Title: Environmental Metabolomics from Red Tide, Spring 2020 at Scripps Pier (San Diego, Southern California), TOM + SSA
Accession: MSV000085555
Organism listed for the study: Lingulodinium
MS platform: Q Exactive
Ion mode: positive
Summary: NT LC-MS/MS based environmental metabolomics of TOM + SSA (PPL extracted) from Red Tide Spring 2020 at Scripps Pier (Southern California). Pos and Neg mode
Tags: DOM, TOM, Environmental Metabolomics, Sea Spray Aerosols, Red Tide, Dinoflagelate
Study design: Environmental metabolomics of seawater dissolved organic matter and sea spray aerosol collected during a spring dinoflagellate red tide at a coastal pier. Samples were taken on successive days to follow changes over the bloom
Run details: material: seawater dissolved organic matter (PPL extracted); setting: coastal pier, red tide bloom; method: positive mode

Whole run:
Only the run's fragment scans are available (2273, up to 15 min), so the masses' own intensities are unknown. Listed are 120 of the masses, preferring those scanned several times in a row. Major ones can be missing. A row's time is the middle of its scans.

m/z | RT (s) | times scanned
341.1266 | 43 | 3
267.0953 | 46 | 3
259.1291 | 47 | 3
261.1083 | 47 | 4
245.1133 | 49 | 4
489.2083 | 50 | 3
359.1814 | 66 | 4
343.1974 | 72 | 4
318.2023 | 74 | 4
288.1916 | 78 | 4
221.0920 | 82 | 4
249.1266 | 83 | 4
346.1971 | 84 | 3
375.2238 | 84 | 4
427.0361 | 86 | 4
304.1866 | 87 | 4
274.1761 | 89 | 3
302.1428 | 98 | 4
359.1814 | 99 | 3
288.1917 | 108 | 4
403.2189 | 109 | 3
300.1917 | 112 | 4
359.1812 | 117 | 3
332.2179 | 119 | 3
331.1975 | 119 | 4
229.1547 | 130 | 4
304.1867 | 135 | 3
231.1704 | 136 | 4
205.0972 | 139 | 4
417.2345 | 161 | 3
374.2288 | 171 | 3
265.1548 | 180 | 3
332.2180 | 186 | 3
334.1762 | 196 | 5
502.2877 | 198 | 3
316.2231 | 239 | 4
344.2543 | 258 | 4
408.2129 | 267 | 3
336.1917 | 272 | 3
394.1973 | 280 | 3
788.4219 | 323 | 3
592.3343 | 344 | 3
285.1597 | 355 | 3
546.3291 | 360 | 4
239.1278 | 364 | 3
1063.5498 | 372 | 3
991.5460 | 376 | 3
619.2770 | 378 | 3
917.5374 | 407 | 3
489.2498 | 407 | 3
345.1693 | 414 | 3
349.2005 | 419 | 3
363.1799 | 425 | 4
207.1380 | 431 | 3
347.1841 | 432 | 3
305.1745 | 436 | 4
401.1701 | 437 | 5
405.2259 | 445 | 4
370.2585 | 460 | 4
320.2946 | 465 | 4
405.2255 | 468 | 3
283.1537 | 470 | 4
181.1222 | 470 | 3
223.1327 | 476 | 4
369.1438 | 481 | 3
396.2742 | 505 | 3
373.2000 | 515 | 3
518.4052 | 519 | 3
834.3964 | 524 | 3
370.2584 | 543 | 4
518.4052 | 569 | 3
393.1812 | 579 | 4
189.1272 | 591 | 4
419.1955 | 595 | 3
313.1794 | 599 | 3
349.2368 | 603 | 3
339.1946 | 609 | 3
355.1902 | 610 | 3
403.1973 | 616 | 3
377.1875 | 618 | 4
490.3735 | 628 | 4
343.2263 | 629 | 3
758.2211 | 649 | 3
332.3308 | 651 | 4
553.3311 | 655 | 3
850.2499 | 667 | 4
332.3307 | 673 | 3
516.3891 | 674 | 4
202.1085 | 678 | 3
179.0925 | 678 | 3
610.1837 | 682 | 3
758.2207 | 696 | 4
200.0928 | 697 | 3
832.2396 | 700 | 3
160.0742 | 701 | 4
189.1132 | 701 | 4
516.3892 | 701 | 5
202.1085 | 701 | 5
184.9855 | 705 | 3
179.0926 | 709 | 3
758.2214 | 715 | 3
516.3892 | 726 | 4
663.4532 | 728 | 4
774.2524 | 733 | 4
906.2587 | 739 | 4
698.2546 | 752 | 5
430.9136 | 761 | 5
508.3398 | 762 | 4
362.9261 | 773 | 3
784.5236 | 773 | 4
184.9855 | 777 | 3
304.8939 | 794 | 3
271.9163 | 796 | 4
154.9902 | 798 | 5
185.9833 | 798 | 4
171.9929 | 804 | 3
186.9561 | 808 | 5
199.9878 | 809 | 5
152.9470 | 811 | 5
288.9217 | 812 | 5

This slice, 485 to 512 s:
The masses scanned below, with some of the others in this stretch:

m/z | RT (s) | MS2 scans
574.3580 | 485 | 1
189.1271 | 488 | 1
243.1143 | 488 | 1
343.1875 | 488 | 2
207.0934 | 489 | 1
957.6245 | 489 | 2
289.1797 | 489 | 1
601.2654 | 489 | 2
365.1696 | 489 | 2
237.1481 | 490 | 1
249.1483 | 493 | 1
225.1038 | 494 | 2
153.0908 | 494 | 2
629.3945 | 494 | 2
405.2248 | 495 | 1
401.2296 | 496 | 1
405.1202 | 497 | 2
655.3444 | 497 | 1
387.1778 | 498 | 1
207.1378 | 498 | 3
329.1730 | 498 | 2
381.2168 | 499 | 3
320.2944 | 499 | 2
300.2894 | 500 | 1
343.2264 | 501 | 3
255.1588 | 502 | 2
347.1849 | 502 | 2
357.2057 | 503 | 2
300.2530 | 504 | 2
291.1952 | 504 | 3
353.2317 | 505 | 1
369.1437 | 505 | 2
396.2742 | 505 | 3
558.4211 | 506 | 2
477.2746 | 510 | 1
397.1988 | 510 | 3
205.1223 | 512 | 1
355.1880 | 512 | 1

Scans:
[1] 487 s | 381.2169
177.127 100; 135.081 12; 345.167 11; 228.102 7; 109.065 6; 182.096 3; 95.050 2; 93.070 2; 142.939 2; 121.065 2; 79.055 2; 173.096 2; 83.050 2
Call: Likely formula C23H28N2O3 ([M+H]+, ion C23H29N2O3+). Estimated probability 0.79.
Peak formulas, by exact mass: 228.102 C14H14NO2+ (C9H15NO lost); 177.127 C12H17O+; 135.081 C9H11O+; 109.065 C7H9O+

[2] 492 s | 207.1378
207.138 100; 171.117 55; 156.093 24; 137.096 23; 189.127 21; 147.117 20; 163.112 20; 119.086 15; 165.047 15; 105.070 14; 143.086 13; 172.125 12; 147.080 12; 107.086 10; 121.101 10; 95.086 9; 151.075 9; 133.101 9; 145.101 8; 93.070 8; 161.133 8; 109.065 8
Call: Likely formula C13H18O2 ([M+H]+, ion C13H19O2+). Estimated probability 0.77.
Peak formulas, by exact mass: 207.138 precursor; 189.127 C13H17O+ (H2O lost); 172.125 C13H16+•; 171.117 C13H15+ (2 H2O lost); 163.112 C11H15O+ (C2H4O lost); 161.133 C12H17+ (CH2O2 lost); 156.093 C12H12+•; 151.075 C9H11O2+ (C4H8 lost); 147.117 C11H15+ (C2H4O2 lost); 147.080 C10H11O+ (C3H8O lost); 145.101 C11H13+ (C2H6O2 lost); 143.086 C11H11+; 137.096 C9H13O+ (C4H6O lost); 133.101 C10H13+ (C3H6O2 lost); 121.101 C9H13+ (C4H6O2 lost); 119.086 C9H11+ (C4H8O2 lost); 109.065 C7H9O+ (C6H10O lost); 107.086 C8H11+ (C5H8O2 lost); 105.070 C8H9+ (C5H10O2 lost); 95.086 C7H11+ (C6H8O2 lost); 93.070 C7H9+ (C6H10O2 lost)

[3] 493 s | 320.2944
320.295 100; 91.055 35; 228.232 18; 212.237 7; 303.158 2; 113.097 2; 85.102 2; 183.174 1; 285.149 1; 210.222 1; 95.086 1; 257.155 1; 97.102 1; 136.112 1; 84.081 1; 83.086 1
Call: Composition C21H38NO+; not identified further. Estimated probability 1.00. Likely class: Benzene and substituted derivatives.
Peak formulas, by exact mass: 320.295 precursor; 228.232 C14H30NO+ (C7H8 lost); 212.237 C14H30N+ (C7H8O lost); 183.174 C12H23O+ (C9H15N lost); 113.097 C7H13O+; 91.055 C7H7+; 85.102 C6H13+

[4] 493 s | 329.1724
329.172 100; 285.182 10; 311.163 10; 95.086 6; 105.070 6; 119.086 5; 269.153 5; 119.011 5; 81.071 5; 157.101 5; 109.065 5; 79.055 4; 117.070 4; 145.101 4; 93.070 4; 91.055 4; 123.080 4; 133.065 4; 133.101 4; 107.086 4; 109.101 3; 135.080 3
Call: Losses from the precursor: H2O to 311.163, CO2 to 285.182, C2H4O2 to 269.153. Ranked ion formulas (unconfirmed): C13H30O7P+, score 0.53; C18H26NaO4+, score 0.38. If right, neutral C13H29O7P, [M+H]+. Assuming C13H30O7P+: assigned ions: 311.163 C13H28O6P+, 285.182 C12H30O5P+, 157.101 C12H13+, 145.101 C11H13+, 135.080 C9H11O+, 133.101 C10H13+, 133.065 C9H9O+, 123.080 C8H11O+, 119.086 C9H11+, 117.070 C9H9+, 109.101 C8H13+, 109.065 C7H9O+, 107.086 C8H11+, 105.070 C8H9+, 95.086 C7H11+, 93.070 C7H9+, 91.055 C7H7+, 81.071 C6H9+, 79.055 C6H7+. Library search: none.

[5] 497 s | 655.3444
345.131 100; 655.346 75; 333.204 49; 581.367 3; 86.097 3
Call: No formula scored well. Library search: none.

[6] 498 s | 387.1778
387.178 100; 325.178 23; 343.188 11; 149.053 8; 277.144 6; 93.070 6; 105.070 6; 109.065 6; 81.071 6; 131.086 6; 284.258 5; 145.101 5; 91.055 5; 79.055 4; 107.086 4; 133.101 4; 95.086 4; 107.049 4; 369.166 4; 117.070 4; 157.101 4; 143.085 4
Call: Likely formula C20H28O6 ([M+Na]+, ion C20H28NaO6+). Estimated probability 0.95.
Peak formulas, by exact mass: 387.178 precursor; 343.188 C19H28NaO4+ (CO2 lost); 325.178 C19H26NaO3+ (CH2O3 lost); 277.144 C16H21O4+ (C4H7NaO2 lost); 157.101 C12H13+; 145.101 C11H13+; 143.085 C11H11+; 133.101 C10H13+; 131.086 C10H11+; 117.070 C9H9+; 109.065 C7H9O+; 107.086 C8H11+; 107.049 C7H7O+; 105.070 C8H9+; 95.086 C7H11+; 93.070 C7H9+; 91.055 C7H7+; 81.071 C6H9+; 79.055 C6H7+

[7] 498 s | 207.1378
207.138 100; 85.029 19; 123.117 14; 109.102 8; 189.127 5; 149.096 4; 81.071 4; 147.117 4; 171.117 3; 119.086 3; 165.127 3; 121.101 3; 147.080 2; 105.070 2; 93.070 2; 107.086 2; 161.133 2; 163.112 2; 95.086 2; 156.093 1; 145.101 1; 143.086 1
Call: Composition C13H19O2+; not identified further. Estimated probability 0.99.
Peak formulas, by exact mass: 207.138 precursor; 189.127 C13H17O+ (H2O lost); 171.117 C13H15+ (2 H2O lost); 165.127 C11H17O+ (C2H2O lost); 163.112 C11H15O+ (C2H4O lost); 161.133 C12H17+ (CH2O2 lost); 149.096 C10H13O+ (C3H6O lost); 147.117 C11H15+ (C2H4O2 lost); 147.080 C10H11O+ (C3H8O lost); 145.101 C11H13+ (C2H6O2 lost); 143.086 C11H11+; 123.117 C9H15+ (C4H4O2 lost); 121.101 C9H13+ (C4H6O2 lost); 119.086 C9H11+ (C4H8O2 lost); 109.102 C8H13+ (C5H6O2 lost); 107.086 C8H11+ (C5H8O2 lost); 105.070 C8H9+ (C5H10O2 lost); 95.086 C7H11+ (C6H8O2 lost); 93.070 C7H9+ (C6H10O2 lost); 85.029 C4H5O2+ (C9H14 lost); 81.071 C6H9+ (C7H10O2 lost)

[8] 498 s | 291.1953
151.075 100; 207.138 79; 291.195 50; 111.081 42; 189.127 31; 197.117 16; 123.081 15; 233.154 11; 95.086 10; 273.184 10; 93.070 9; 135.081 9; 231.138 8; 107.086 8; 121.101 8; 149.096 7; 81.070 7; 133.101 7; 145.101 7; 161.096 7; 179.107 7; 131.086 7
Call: Composition C18H27O3+; not identified further. Estimated probability 0.99.
Peak formulas, by exact mass: 291.195 precursor; 233.154 C15H21O2+ (C3H6O lost); 231.138 C15H19O2+ (C3H8O lost); 207.138 C13H19O2+ (C5H8O lost); 197.117 C11H17O3+ (C7H10 lost); 189.127 C13H17O+ (C5H10O2 lost); 179.107 C11H15O2+ (C7H12O lost); 161.096 C11H13O+ (C7H14O2 lost); 151.075 C9H11O2+ (C9H16O lost); 149.096 C10H13O+ (C8H14O2 lost); 145.101 C11H13+ (C7H14O3 lost); 135.081 C9H11O+ (C9H16O2 lost); 133.101 C10H13+ (C8H14O3 lost); 131.086 C10H11+ (C8H16O3 lost); 123.081 C8H11O+ (C10H16O2 lost); 121.101 C9H13+ (C9H14O3 lost); 111.081 C7H11O+ (C11H16O2 lost); 107.086 C8H11+ (C10H16O3 lost); 95.086 C7H11+ (C11H16O3 lost); 93.070 C7H9+ (C11H18O3 lost); 81.070 C6H9+

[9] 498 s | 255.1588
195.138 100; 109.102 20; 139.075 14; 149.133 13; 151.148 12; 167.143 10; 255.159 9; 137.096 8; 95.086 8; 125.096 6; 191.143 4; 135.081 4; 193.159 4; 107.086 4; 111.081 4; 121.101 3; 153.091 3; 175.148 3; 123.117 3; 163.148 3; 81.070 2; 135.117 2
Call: Composition C14H23O4+; not identified further. Estimated probability 0.99.
Peak formulas, by exact mass: 255.159 precursor; 195.138 C12H19O2+ (C2H4O2 lost); 193.159 C13H21O+ (CH2O3 lost); 191.143 C13H19O+ (CH2O2 + H2O lost); 167.143 C11H19O+ (C3H4O3 lost); 151.148 C11H19+ (C3H4O4 lost); 149.133 C11H17+ (C3H6O4 lost); 139.075 C8H11O2+ (C6H12O2 lost); 137.096 C9H13O+ (C5H10O3 lost); 135.081 C9H11O+ (C5H12O3 lost); 125.096 C8H13O+ (C6H10O3 lost); 109.102 C8H13+ (C6H10O4 lost); 95.086 C7H11+ (C7H12O4 lost)

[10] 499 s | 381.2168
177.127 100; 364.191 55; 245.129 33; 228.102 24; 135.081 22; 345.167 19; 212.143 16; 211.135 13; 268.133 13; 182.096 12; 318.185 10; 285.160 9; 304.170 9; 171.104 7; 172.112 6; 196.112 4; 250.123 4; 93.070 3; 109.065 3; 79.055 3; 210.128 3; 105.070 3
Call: Tentative composition C23H29N2O3+. Estimated probability 0.65.
Peak formulas, by exact mass: 364.191 C23H26NO3+ (NH3 lost); 318.185 C22H24NO+ (CH5NO2 lost); 304.170 C21H22NO+ (C2H7NO2 lost); 285.160 C17H21N2O2+ (C6H8O lost); 268.133 C17H18NO2+ (C6H11NO lost); 245.129 C14H17N2O2+ (C9H12O lost); 228.102 C14H14NO2+ (C9H15NO lost); 212.143 C15H18N+ (C8H11NO3 lost); 211.135 C15H17N+•; 196.112 C14H14N+ (C9H15NO3 lost); 182.096 C13H12N+ (C10H17NO3 lost); 177.127 C12H17O+; 172.112 C12H14N+; 135.081 C9H11O+

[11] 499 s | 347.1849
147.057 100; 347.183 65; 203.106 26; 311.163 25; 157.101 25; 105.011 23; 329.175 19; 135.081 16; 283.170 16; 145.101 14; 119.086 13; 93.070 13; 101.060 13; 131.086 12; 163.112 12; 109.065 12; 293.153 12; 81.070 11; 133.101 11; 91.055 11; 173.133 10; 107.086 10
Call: Losses from the precursor: H2O to 329.175, 3 H2O to 293.153, CH2O2 + H2O to 283.170. Low-mass fragments fit 173.133 C13H17+, 163.112 C11H15O+, 157.101 C12H13+, 145.101 C11H13+, 135.081 C9H11O+, 133.101 C10H13+, 131.086 C10H11+, 119.086 C9H11+, 109.065 C7H9O+, 107.086 C8H11+, 101.060 C5H9O2+, 93.070 C7H9+, 91.055 C7H7+, 81.070 C6H9+. No formula scored well. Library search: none.

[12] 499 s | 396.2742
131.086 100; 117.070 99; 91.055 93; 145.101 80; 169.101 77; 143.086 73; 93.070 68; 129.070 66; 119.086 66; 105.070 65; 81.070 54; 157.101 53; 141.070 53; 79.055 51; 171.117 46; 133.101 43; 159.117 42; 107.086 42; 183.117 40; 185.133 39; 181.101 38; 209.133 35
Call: Composition C22H38NO5+; not identified further. Estimated probability 1.00.
Peak formulas, by exact mass: 209.133 C16H17+; 185.133 C14H17+; 183.117 C14H15+; 181.101 C14H13+; 171.117 C13H15+; 169.101 C13H13+; 159.117 C12H15+; 157.101 C12H13+; 145.101 C11H13+; 143.086 C11H11+; 141.070 C11H9+; 133.101 C10H13+; 131.086 C10H11+; 129.070 C10H9+; 119.086 C9H11+; 117.070 C9H9+; 107.086 C8H11+; 105.070 C8H9+; 93.070 C7H9+; 91.055 C7H7+; 81.070 C6H9+; 79.055 C6H7+

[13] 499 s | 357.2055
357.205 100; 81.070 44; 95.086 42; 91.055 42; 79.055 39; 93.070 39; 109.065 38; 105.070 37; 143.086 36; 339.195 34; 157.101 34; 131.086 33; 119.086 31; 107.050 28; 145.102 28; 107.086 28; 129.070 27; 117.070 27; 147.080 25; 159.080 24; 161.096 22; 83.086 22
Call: Composition C22H29O4+; not identified further. Estimated probability 1.00.
Peak formulas, by exact mass: 357.205 precursor; 339.195 C22H27O3+ (H2O lost); 161.096 C11H13O+ (C11H16O3 lost); 159.080 C11H11O+ (C11H18O3 lost); 157.101 C12H13+; 147.080 C10H11O+; 145.102 C11H13+; 143.086 C11H11+; 131.086 C10H11+; 129.070 C10H9+; 119.086 C9H11+; 117.070 C9H9+; 109.065 C7H9O+; 107.086 C8H11+; 107.050 C7H7O+; 105.070 C8H9+; 95.086 C7H11+; 93.070 C7H9+; 91.055 C7H7+; 83.086 C6H11+; 81.070 C6H9+; 79.055 C6H7+

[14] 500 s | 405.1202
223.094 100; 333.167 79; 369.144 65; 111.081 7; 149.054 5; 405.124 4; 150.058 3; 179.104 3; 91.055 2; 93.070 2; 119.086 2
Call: Losses from the precursor: HCl to 369.144. Low-mass fragments fit 111.081 C7H11O+. No formula scored well. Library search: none.

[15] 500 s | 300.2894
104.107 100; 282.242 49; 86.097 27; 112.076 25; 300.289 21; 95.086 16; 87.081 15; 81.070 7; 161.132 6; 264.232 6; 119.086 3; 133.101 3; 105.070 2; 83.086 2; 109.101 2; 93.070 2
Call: Likely formula C18H37NO2 ([M+H]+, ion C18H38NO2+). Estimated probability 0.92.
Peak formulas, by exact mass: 300.289 precursor; 161.132 C12H17+; 112.076 C6H10NO+; 104.107 C5H14NO+ (C13H24O lost); 95.086 C7H11+; 87.081 C5H11O+; 86.097 C5H12N+; 81.070 C6H9+
Candidates for C18H37NO2 [M+H]+, with the chance of each: CCCCCCCCCCCCC(=O)NCCCCCO (in silico): 13%; N-dodecyl-6-hydroxyhexanamide, CCCCCCCCCCCCNC(=O)CCCCCO: 7%; 5-aminopentyl tridecanoate, CCCCCCCCCCCCC(=O)OCCCCCN: 4%; none of these: 76%

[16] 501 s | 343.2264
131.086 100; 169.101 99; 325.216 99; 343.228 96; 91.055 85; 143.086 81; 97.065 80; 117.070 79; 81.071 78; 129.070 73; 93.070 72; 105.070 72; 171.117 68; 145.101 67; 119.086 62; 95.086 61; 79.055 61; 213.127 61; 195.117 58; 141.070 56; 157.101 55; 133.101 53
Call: Composition C22H31O3+; not identified further. Estimated probability 1.00.
Peak formulas, by exact mass: 343.228 precursor; 325.216 C22H29O2+ (H2O lost); 213.127 C15H17O+ (C7H14O2 lost); 195.117 C15H15+ (C7H16O3 lost); 171.117 C13H15+ (C9H16O3 lost); 169.101 C13H13+ (C9H18O3 lost); 157.101 C12H13+ (C10H18O3 lost); 145.101 C11H13+ (C11H18O3 lost); 143.086 C11H11+; 141.070 C11H9+; 133.101 C10H13+; 131.086 C10H11+; 129.070 C10H9+; 119.086 C9H11+; 117.070 C9H9+; 105.070 C8H9+; 97.065 C6H9O+; 95.086 C7H11+; 93.070 C7H9+; 91.055 C7H7+; 81.071 C6H9+; 79.055 C6H7+

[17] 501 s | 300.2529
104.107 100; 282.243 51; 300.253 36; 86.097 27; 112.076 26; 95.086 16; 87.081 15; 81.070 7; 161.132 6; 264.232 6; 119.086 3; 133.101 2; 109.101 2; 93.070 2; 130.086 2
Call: Likely formula C17H33NO3 ([M+H]+, ion C17H34NO3+). Estimated probability 0.93.
Peak formulas, by exact mass: 300.253 precursor; 282.243 C17H32NO2+ (H2O lost); 264.232 C17H30NO+ (2 H2O lost); 161.132 C12H17+; 112.076 C6H10NO+ (C11H24O2 lost); 104.107 C5H14NO+ (C12H20O2 lost); 95.086 C7H11+; 87.081 C5H11O+; 86.097 C5H12N+; 81.070 C6H9+

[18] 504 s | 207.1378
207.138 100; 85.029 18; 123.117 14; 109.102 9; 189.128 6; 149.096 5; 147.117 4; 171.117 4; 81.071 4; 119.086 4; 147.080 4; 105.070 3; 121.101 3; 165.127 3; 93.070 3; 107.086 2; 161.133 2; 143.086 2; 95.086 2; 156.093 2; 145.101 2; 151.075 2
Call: Composition C13H19O2+; not identified further. Estimated probability 0.99.
Peak formulas, by exact mass: 207.138 precursor; 189.128 C13H17O+ (H2O lost); 171.117 C13H15+ (2 H2O lost); 165.127 C11H17O+ (C2H2O lost); 161.133 C12H17+ (CH2O2 lost); 151.075 C9H11O2+ (C4H8 lost); 149.096 C10H13O+ (C3H6O lost); 147.117 C11H15+ (C2H4O2 lost); 147.080 C10H11O+ (C3H8O lost); 145.101 C11H13+ (C2H6O2 lost); 143.086 C11H11+; 123.117 C9H15+ (C4H4O2 lost); 121.101 C9H13+ (C4H6O2 lost); 119.086 C9H11+ (C4H8O2 lost); 109.102 C8H13+ (C5H6O2 lost); 107.086 C8H11+ (C5H8O2 lost); 105.070 C8H9+ (C5H10O2 lost); 95.086 C7H11+ (C6H8O2 lost); 93.070 C7H9+ (C6H10O2 lost); 85.029 C4H5O2+ (C9H14 lost); 81.071 C6H9+ (C7H10O2 lost)

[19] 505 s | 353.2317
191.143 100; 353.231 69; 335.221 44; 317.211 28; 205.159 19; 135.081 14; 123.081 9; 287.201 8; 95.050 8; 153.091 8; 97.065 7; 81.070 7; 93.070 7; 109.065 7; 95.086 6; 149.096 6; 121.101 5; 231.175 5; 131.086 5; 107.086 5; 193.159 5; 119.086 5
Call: Composition C20H33O5+; not identified further. Estimated probability 1.00.
Peak formulas, by exact mass: 353.231 precursor; 335.221 C20H31O4+ (H2O lost); 317.211 C20H29O3+ (2 H2O lost); 287.201 C19H27O2+; 231.175 C16H23O+ (C4H10O4 lost); 205.159 C14H21O+ (C6H12O4 lost); 193.159 C13H21O+ (C7H12O4 lost); 191.143 C13H19O+ (C7H14O4 lost); 153.091 C9H13O2+; 149.096 C10H13O+; 135.081 C9H11O+; 131.086 C10H11+; 123.081 C8H11O+; 121.101 C9H13+; 119.086 C9H11+; 109.065 C7H9O+; 107.086 C8H11+; 97.065 C6H9O+; 95.086 C7H11+; 95.050 C6H7O+; 93.070 C7H9+; 81.070 C6H9+

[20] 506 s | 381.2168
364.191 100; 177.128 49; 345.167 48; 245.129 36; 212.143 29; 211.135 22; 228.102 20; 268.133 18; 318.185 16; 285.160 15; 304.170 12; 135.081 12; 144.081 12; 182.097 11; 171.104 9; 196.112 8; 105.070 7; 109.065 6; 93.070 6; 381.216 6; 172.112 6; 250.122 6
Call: Tentative composition C23H29N2O3+. Estimated probability 0.65.
Peak formulas, by exact mass: 381.216 precursor; 364.191 C23H26NO3+ (NH3 lost); 318.185 C22H24NO+ (CH5NO2 lost); 304.170 C21H22NO+ (C2H7NO2 lost); 285.160 C17H21N2O2+ (C6H8O lost); 268.133 C17H18NO2+ (C6H11NO lost); 250.122 C17H16NO+ (C6H13NO2 lost); 245.129 C14H17N2O2+ (C9H12O lost); 228.102 C14H14NO2+ (C9H15NO lost); 212.143 C15H18N+ (C8H11NO3 lost); 211.135 C15H17N+•; 196.112 C14H14N+ (C9H15NO3 lost); 182.097 C13H12N+ (C10H17NO3 lost); 177.128 C12H17O+; 172.112 C12H14N+; 144.081 C10H10N+; 135.081 C9H11O+; 109.065 C7H9O+; 105.070 C8H9+; 93.070 C7H9+

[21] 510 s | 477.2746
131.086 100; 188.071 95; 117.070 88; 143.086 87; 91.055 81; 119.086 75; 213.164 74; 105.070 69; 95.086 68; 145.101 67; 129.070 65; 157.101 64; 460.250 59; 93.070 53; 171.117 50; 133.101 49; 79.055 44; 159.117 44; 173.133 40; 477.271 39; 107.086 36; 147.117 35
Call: Likely formula C29H36N2O4 ([M+H]+, ion C29H37N2O4+). Estimated probability 0.77.
Peak formulas, by exact mass: 477.271 precursor; 460.250 C29H34NO4+ (NH3 lost); 213.164 C16H21+; 188.071 C11H10NO2+; 173.133 C13H17+; 171.117 C13H15+; 159.117 C12H15+; 157.101 C12H13+; 147.117 C11H15+; 145.101 C11H13+; 143.086 C11H11+; 133.101 C10H13+; 131.086 C10H11+; 129.070 C10H9+; 119.086 C9H11+; 117.070 C9H9+; 107.086 C8H11+; 105.070 C8H9+; 95.086 C7H11+; 93.070 C7H9+; 91.055 C7H7+; 79.055 C6H7+

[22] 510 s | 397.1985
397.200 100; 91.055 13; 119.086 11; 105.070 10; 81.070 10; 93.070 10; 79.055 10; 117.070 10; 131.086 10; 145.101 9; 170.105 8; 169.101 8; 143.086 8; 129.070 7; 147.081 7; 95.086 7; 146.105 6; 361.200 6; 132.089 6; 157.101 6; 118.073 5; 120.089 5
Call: Likely formula C22H30O5 ([M+Na]+, ion C22H30NaO5+). This scan alone may not settle the call. Estimated probability 0.87.
Peak formulas, by exact mass: 397.200 precursor; 169.101 C13H13+; 157.101 C12H13+; 147.081 C10H11O+; 145.101 C11H13+; 143.086 C11H11+; 131.086 C10H11+; 129.070 C10H9+; 119.086 C9H11+; 117.070 C9H9+; 105.070 C8H9+; 95.086 C7H11+; 93.070 C7H9+; 91.055 C7H7+; 81.070 C6H9+; 79.055 C6H7+

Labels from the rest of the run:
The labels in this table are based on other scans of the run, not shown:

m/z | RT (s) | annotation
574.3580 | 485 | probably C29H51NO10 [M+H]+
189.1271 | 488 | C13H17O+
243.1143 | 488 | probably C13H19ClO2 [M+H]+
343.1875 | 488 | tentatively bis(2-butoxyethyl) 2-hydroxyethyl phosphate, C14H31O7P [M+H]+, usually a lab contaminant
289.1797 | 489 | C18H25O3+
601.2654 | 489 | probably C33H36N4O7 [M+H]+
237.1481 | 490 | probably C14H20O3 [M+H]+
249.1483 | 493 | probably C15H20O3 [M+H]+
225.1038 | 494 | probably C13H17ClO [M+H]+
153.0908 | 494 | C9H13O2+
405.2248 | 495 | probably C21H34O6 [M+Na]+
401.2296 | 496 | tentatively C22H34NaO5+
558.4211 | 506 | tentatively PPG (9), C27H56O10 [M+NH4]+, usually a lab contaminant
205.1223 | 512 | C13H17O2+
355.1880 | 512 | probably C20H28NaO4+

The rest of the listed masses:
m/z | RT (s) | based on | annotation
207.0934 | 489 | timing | probably [M+H-H2O]+ of the molecule that gives 225.1038 (C13H17ClO)
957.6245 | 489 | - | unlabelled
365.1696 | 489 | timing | probably [M+Na]+ of the molecule that gives 343.1875 (tentatively bis(2-butoxyethyl) 2-hydroxyethyl phosphate), usually a lab contaminant
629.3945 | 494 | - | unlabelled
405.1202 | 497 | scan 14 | unlabelled
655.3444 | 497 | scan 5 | unlabelled
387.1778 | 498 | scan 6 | probably C20H28O6 [M+Na]+
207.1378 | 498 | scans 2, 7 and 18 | probably C13H18O2 [M+H]+
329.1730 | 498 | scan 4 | unlabelled
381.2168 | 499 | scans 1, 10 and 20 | probably C23H28N2O3 [M+H]+
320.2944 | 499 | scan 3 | C21H38NO+
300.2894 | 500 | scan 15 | probably C18H37NO2 [M+H]+
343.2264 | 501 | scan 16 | C22H31O3+
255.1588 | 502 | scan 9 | C14H23O4+
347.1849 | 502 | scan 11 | unlabelled
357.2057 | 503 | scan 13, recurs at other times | C22H29O4+ (perhaps background, or a peak's tail)
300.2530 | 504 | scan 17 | probably C17H33NO3 [M+H]+
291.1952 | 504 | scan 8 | C18H27O3+
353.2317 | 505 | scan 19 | C20H33O5+
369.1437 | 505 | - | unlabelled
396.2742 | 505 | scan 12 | C22H38NO5+
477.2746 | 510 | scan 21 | probably C29H36N2O4 [M+H]+
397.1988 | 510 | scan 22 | probably C22H30O5 [M+Na]+

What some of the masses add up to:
- At 488 s, 2 masses probably come from one molecule, tentatively bis(2-butoxyethyl) 2-hydroxyethyl phosphate (C14H31O7P), usually a lab contaminant: 343.1875 [M+H]+ and 365.1696 [M+Na]+.
- At 494 s, 2 masses probably come from one molecule, C13H17ClO: 225.1038 [M+H]+ and 207.0934 [M+H-H2O]+.